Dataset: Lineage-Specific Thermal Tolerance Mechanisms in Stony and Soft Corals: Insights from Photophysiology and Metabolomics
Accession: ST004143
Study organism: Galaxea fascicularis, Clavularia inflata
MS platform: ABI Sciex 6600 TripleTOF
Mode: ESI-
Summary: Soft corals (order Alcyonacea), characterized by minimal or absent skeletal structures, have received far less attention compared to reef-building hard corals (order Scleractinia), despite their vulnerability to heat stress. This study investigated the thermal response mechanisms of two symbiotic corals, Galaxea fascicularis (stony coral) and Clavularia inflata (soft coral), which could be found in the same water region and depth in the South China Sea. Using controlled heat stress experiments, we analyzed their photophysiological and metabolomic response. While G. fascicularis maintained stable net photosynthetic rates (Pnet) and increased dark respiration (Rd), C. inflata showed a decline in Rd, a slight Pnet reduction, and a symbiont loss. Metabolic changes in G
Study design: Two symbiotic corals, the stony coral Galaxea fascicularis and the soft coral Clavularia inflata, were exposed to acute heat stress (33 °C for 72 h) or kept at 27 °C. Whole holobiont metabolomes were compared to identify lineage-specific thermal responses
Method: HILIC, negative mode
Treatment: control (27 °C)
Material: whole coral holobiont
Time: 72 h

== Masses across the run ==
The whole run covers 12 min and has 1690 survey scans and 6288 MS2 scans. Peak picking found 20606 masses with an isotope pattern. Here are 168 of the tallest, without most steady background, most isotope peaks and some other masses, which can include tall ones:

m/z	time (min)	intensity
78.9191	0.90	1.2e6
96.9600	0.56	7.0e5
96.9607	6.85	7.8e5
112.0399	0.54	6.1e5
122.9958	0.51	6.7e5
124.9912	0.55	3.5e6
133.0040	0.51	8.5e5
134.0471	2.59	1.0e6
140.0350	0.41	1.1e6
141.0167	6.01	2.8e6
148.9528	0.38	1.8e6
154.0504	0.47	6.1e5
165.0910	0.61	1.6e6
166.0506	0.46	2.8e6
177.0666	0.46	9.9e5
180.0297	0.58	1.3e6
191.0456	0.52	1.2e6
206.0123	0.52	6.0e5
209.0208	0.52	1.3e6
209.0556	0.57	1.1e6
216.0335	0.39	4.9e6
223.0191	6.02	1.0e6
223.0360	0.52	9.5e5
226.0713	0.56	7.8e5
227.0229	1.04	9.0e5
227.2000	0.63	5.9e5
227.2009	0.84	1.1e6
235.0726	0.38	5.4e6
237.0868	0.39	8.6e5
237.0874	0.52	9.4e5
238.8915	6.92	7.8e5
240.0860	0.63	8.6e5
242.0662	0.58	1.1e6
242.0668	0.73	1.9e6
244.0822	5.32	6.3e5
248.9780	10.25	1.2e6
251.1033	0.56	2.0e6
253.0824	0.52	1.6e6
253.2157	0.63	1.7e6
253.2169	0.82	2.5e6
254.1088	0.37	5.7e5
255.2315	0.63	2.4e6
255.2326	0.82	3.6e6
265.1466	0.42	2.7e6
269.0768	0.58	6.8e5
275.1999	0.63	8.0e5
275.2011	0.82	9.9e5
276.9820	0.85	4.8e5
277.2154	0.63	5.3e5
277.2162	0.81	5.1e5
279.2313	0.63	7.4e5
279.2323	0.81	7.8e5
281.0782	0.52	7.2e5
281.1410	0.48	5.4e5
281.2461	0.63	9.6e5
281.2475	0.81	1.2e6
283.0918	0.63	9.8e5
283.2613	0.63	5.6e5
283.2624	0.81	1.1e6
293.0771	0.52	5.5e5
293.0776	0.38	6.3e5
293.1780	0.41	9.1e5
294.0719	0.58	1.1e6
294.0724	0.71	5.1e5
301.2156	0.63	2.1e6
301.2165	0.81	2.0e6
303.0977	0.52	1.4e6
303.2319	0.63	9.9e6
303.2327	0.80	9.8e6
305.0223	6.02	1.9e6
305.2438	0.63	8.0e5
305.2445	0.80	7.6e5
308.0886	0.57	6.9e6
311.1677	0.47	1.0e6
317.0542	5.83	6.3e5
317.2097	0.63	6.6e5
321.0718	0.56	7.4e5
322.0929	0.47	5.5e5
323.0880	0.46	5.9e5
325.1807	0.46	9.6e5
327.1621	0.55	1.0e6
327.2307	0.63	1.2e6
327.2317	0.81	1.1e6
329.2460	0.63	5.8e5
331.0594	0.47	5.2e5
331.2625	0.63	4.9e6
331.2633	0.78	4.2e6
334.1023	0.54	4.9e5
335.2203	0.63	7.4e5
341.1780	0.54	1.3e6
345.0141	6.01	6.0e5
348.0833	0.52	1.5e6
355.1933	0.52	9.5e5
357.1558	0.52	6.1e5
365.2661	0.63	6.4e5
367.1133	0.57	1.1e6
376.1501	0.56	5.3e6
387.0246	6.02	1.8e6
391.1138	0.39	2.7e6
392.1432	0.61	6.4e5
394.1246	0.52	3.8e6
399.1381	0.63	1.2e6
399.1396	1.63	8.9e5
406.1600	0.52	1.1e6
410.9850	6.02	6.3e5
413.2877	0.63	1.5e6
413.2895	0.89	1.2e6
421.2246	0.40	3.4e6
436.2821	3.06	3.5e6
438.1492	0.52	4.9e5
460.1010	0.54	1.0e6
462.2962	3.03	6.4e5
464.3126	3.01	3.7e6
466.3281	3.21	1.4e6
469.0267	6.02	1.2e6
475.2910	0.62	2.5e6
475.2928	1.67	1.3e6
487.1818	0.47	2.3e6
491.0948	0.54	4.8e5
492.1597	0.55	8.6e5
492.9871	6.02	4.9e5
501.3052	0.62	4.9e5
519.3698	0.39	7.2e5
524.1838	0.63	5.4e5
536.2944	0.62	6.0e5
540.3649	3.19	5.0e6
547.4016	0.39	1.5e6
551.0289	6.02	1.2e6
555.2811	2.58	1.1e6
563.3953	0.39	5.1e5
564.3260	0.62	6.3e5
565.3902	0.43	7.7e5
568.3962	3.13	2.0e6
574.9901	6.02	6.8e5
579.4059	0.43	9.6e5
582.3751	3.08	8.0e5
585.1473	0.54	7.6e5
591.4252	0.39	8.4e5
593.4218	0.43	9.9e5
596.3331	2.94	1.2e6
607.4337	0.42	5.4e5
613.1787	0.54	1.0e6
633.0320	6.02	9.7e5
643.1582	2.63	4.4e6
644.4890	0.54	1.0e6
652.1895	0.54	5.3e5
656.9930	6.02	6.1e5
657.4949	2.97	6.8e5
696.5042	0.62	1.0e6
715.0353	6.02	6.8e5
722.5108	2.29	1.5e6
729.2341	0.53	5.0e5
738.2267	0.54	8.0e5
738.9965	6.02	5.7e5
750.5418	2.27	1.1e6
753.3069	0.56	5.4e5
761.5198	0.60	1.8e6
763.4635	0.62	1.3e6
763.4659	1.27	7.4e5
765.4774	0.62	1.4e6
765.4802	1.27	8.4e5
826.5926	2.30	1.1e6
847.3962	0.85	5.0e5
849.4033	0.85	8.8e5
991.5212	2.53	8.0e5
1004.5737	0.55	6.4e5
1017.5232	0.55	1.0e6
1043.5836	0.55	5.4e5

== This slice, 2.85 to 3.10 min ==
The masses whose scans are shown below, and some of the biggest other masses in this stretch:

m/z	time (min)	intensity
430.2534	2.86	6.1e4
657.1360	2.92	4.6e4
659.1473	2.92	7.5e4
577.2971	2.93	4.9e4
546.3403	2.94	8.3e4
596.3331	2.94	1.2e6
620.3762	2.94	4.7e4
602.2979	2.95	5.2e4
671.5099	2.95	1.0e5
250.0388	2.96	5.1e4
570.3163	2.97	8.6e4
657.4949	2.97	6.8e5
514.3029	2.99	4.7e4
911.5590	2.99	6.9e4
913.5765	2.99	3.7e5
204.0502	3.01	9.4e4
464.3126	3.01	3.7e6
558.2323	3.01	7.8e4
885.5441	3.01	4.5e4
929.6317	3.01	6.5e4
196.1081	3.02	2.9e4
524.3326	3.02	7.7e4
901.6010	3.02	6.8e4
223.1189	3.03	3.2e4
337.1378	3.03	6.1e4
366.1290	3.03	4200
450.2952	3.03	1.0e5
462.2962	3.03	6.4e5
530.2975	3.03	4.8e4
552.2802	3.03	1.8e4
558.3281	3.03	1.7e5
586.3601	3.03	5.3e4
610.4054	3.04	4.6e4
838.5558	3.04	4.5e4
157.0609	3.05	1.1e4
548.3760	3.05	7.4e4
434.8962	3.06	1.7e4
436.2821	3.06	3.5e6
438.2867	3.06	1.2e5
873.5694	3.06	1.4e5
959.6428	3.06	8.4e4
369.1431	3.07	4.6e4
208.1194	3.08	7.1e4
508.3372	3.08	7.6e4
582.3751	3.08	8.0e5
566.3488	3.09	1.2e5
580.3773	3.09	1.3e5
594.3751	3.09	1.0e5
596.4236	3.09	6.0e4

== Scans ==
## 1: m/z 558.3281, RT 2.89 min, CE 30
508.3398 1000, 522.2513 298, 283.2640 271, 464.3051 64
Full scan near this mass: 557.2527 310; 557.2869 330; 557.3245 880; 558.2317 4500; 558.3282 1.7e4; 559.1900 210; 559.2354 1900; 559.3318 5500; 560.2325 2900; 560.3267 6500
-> Likely the lipid LPC 18:0 (C26H54NO7P, [M+Cl]-). Estimated probability 0.82.
Peaks: 464.3051 C24H48ClNO3P- (C2H6O4 lost); 283.2640 C18H35O2-

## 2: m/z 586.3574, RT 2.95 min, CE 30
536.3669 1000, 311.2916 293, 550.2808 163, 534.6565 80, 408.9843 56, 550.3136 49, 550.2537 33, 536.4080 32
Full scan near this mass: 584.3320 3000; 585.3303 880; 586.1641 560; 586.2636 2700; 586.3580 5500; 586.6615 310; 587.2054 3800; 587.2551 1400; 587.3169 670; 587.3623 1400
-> Tentative composition C28H58ClNO7P-. A better scan would help confirm this.

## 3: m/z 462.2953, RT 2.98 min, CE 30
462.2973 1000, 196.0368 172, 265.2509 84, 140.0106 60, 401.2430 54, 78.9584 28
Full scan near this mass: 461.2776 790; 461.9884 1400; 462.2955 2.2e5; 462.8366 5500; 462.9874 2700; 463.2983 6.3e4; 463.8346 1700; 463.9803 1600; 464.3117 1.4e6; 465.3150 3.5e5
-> Composition C23H45NO6P-; not identified further. Estimated probability 0.99. Likely class: Glycerophospholipids.
Peaks: 462.2973 C23H45NO6P- (precursor); 401.2430 C21H38O5P- (C2H7NO lost); 265.2509 C18H33O-; 196.0368 C5H11NO5P-; 140.0106 C2H7NO4P-; 78.9584 O3P-

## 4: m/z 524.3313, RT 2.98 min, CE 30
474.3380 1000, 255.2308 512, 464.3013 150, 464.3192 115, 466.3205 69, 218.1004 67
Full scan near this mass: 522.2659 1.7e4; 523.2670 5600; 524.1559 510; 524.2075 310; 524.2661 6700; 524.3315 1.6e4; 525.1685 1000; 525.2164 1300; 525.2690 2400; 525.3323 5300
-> Composition C25H51NO8P-; not identified further. This ion alone may not settle the call.

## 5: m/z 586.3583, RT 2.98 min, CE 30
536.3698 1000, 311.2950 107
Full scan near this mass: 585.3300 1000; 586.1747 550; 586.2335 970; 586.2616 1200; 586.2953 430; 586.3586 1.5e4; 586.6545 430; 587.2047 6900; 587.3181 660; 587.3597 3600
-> A weak lead: LPC 20:0, C28H58NO7P, [M+Cl]-. A better scan would help confirm this. Estimated probability 0.67.
Peaks: 311.2950 C20H39O2-

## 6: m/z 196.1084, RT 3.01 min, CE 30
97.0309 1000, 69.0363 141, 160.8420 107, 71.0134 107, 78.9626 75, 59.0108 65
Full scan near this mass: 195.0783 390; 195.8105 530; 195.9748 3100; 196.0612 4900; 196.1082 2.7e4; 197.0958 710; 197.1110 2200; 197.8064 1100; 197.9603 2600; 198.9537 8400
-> Candidate ion formulas, none certain: C9H14N3O2- 0.75; C7H19NO3P- 0.11. Top candidate: [M-H]- of C9H15N3O2. If C9H14N3O2-: peaks explained: 97.0309 C5H5O2-, 71.0134 C3H3O2-, 69.0363 C4H5O-. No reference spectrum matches.

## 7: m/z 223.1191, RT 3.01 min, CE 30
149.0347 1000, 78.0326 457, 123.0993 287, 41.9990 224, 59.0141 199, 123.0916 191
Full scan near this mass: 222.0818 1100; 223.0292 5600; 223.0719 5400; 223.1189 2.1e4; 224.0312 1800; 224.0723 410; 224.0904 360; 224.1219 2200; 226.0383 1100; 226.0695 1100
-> Candidate ion formulas, none certain: C10H15N4O2- 0.85. Top candidate: [M-H]- of C10H16N4O2. If C10H15N4O2-: fragment formulas: 149.0347 C7H5N2O2-, 123.0916 C7H11N2-, 59.0141 C2H3O2-, 41.9990 CNO-. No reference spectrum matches.

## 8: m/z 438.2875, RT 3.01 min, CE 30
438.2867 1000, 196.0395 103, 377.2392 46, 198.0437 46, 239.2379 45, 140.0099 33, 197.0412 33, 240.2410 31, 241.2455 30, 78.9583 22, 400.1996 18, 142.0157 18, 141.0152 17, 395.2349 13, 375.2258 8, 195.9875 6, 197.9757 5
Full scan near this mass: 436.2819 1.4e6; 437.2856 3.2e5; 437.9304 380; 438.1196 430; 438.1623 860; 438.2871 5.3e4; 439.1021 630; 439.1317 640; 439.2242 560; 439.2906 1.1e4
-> Tentative composition C21H43NO6P-. The selected precursor is its M+2 isotope peak.

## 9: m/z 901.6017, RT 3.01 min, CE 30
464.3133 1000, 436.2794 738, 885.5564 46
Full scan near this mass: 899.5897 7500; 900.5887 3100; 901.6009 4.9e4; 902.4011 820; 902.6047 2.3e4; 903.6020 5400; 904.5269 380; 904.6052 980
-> Composition C44H91N2O12P2-; not identified further. Estimated probability 0.94. Likely class: Glycerophospholipids. This ion alone may not settle the call.

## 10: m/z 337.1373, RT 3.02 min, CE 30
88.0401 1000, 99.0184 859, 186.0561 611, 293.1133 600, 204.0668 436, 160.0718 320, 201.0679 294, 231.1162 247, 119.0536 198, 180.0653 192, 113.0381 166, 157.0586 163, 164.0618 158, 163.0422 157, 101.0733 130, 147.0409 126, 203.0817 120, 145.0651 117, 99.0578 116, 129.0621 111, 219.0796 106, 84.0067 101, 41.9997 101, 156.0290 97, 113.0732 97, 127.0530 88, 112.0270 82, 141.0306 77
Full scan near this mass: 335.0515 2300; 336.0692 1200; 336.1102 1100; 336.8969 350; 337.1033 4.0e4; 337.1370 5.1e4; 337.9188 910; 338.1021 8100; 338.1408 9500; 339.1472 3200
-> Ion C16H21N2O6-, likely [M-H]- of C16H22N2O6; structure open. A better scan would help confirm this. Estimated probability 0.91.
Peaks: 293.1133 C14H17N2O5- (C2H4O lost); 231.1162 C13H15N2O2-; 219.0796 C11H11N2O3-; 204.0668 C11H10NO3-; 203.0817 C11H11N2O2-; 201.0679 C11H9N2O2-; 186.0561 C11H8NO2-; 180.0653 C9H10NO3-; 156.0290 C6H6NO4-; 147.0409 C4H7N2O4-; 145.0651 C10H9O-; 141.0306 C5H5N2O3-; 127.0530 C5H7N2O2-; 113.0732 C5H9N2O-; 113.0381 C9H5-; 101.0733 C4H9N2O-; 99.0578 C4H7N2O-; 99.0184 C3H3N2O2-; 88.0401 C3H6NO2-; 41.9997 CNO-
Chance of each structure for C16H22N2O6 [M-H]-: CC(NC(=O)C(NC(=O)C(O)Cc1ccccc1)C(C)O)C(=O)O (in silico) (0.17); none of these (0.83)

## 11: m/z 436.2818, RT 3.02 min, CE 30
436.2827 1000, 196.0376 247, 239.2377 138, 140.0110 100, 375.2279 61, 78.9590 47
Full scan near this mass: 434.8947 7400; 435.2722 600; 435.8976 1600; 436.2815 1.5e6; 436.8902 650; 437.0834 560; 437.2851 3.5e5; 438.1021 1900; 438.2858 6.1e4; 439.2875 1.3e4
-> Composition C21H43NO6P-; not identified further. Estimated probability 1.00. Likely class: Glycerophospholipids.
Peaks: 436.2827 C21H43NO6P- (precursor); 375.2279 C19H36O5P- (C2H7NO lost); 239.2377 C16H31O-; 196.0376 C5H11NO5P-; 140.0110 C2H7NO4P-; 78.9590 O3P-

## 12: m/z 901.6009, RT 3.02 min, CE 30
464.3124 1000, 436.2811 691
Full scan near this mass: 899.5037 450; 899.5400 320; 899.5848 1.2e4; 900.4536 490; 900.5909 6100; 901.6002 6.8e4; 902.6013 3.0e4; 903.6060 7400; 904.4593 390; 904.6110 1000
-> Composition C44H91N2O12P2-; not identified further. This ion alone may not settle the call. Estimated probability 0.94.

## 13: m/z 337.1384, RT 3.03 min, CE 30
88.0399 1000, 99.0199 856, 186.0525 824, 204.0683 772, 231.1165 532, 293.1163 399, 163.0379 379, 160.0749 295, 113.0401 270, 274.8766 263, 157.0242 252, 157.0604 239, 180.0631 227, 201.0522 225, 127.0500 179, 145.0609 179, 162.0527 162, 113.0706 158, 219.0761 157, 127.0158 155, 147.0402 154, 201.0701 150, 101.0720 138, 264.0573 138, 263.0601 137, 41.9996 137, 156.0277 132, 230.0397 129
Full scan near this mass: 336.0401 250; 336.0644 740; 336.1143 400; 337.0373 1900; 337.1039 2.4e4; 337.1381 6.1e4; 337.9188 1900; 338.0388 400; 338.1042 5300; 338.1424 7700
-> Ion C16H21N2O6-, likely [M-H]- of C16H22N2O6; structure open. Estimated probability 0.91. Likely class: Carboxylic acids and derivatives. A better scan would help confirm this.
Peaks: 293.1163 C14H17N2O5- (C2H4O lost); 219.0761 C11H11N2O3-; 201.0522 C7H9N2O5-; 163.0379 C9H7O3-; 160.0749 C10H10NO-; 157.0604 C6H9N2O3-; 157.0242 C5H5N2O4-; 147.0402 C4H7N2O4-; 145.0609 C5H9N2O3-; 127.0500 C5H7N2O2-; 127.0158 C4H3N2O3-; 113.0706 C5H9N2O-; 113.0401 C9H5-; 101.0720 C4H9N2O-; 99.0199 C3H3N2O2-; 88.0399 C3H6NO2-; 41.9996 CNO-
Chance of each structure for C16H22N2O6 [M-H]-: CC(NC(=O)C(NC(=O)C(O)Cc1ccccc1)C(C)O)C(=O)O (in silico) (0.17); none of these (0.83)

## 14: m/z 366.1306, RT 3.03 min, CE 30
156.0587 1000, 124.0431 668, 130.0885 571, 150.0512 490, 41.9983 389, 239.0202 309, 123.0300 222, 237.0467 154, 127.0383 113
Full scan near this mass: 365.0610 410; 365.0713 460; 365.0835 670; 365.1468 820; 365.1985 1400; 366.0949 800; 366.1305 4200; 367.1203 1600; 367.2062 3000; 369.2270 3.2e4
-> Candidate ion formulas, none certain: C17H24N3O2S2- 0.26. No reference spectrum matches.

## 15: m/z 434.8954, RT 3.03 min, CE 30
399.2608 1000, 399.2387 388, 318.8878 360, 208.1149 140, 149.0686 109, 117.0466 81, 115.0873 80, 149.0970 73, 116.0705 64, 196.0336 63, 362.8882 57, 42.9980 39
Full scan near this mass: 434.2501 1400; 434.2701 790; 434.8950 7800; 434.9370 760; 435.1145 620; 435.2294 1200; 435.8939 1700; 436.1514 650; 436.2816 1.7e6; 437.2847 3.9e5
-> Small ions: 116.0705 C5H10NO2-, 115.0873 C5H11N2O-. No confident formula. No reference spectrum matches.

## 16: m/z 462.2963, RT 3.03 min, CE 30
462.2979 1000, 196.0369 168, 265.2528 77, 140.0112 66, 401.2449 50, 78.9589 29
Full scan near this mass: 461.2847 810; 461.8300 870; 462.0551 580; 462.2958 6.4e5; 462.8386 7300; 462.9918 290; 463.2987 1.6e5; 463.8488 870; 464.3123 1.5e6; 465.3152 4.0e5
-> Composition C23H45NO6P-; not identified further. Estimated probability 0.99.
Peaks: 462.2979 C23H45NO6P- (precursor); 401.2449 C21H38O5P- (C2H7NO lost); 265.2528 C18H33O-; 196.0369 C5H11NO5P-; 140.0112 C2H7NO4P-; 78.9589 O3P-

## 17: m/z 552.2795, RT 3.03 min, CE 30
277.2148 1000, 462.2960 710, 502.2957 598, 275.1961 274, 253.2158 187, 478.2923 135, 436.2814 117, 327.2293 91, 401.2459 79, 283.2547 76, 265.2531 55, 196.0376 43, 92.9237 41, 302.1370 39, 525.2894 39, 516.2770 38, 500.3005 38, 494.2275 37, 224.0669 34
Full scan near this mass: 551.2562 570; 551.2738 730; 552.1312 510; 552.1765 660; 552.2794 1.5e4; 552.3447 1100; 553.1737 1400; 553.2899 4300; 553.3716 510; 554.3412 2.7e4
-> Composition C24H49ClNNaO7P-; not identified further. This ion alone may not settle the call. Estimated probability 0.95.

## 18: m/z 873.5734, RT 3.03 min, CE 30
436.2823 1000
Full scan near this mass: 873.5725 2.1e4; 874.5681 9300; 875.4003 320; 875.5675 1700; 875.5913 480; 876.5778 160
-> Composition C42H87N2O12P2-; not identified further. Estimated probability 0.98. Likely class: Glycerophospholipids. This ion alone may not settle the call.

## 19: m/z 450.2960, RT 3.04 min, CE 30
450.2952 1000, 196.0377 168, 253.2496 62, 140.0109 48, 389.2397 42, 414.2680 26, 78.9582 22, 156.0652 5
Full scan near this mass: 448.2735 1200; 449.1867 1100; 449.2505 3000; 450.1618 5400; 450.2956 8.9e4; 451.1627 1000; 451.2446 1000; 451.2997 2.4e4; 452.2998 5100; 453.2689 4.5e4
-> Composition C22H45NO6P-; not identified further. Estimated probability 1.00. Likely class: Glycerophospholipids.
Peaks: 450.2952 C22H45NO6P- (precursor); 196.0377 C5H11NO5P-; 140.0109 C2H7NO4P-; 78.9582 O3P-

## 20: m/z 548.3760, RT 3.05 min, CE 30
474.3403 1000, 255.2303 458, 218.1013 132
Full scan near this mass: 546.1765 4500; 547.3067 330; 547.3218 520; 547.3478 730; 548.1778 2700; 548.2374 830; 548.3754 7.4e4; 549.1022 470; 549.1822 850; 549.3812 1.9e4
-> Candidate ion formulas, none certain: C28H54NO9- 0.35; C28H55NO7P- 0.08. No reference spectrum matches.

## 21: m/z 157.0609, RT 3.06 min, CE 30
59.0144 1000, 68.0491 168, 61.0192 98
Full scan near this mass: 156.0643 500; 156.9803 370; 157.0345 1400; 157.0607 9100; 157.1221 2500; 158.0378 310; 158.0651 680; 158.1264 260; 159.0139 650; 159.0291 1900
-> Ion C6H9N2O3-, likely [M-H]- of C6H10N2O3; structure open. Estimated probability 0.81.
Peaks: 68.0491 C4H6N- (C2H3NO3 lost); 59.0144 C2H3O2- (C4H6N2O lost)
Chance of each structure for C6H10N2O3 [M-H]-: N-Nitrosobis(2-oxopropyl)amine, CC(=O)CN(CC(C)=O)N=O (0.12); none of these (0.88)

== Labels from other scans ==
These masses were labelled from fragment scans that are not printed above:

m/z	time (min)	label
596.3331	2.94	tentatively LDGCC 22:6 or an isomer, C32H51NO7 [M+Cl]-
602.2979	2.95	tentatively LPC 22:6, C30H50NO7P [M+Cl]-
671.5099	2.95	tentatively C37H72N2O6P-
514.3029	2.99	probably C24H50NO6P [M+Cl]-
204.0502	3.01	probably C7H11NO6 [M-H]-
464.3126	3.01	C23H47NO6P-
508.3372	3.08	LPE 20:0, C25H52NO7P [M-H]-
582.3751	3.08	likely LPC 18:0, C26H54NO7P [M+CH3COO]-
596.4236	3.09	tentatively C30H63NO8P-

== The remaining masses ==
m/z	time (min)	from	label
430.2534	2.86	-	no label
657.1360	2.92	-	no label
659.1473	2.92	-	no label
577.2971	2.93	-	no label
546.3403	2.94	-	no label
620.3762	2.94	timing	probably [M+CH3COO]- of the molecule that gives 596.3331 (tentatively LDGCC 22:6 or an isomer)
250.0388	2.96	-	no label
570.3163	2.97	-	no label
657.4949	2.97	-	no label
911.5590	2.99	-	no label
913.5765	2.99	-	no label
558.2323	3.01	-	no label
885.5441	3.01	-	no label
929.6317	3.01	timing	probably [2M-H]- of the molecule that gives 464.3126 (C23H48NO6P)
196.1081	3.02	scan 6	no label
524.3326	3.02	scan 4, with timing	probably [M+HCOO]- of the molecule that gives 514.3029 (C24H50NO6P)
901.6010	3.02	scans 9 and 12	probably C44H91N2O12P2-
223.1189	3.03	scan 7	no label
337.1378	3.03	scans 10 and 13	probably C16H22N2O6 [M-H]-
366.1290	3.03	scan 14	no label
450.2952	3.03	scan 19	C22H45NO6P-
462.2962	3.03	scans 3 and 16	C23H45NO6P-
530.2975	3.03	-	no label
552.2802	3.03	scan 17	probably C24H49ClNNaO7P-
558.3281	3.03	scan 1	likely LPC 18:0, C26H54NO7P [M+Cl]-
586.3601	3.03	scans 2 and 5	tentatively LPC 20:0, C28H58NO7P [M+Cl]-
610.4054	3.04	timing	probably [M+CH3COO]- of the molecule that gives 586.3601 (tentatively LPC 20:0)
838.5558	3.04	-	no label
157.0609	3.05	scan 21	probably C6H10N2O3 [M-H]-
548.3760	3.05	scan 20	no label
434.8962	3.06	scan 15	no label
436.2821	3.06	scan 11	C21H43NO6P-
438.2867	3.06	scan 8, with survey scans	probably an isotope peak of 436.2821
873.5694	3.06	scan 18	probably C42H87N2O12P2-
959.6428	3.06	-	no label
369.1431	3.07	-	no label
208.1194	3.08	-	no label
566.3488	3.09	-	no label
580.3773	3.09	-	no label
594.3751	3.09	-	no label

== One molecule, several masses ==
- At 2.94 min, 2 masses probably come from one molecule, tentatively LDGCC 22:6 or an isomer (C32H51NO7): 596.3331 [M+Cl]- and 620.3762 [M+CH3COO]-.
- At 2.99 min, 2 masses probably come from one molecule, C24H50NO6P: 514.3029 [M+Cl]- and 524.3326 [M+HCOO]-.
- At 3.01 min, 2 masses probably come from one molecule, C23H48NO6P: 464.3126 [M-H]- and 929.6317 [2M-H]-.
- At 3.03 min, 2 masses probably come from one molecule, tentatively LPC 20:0 (C28H58NO7P): 586.3601 [M+Cl]- and 610.4054 [M+CH3COO]-.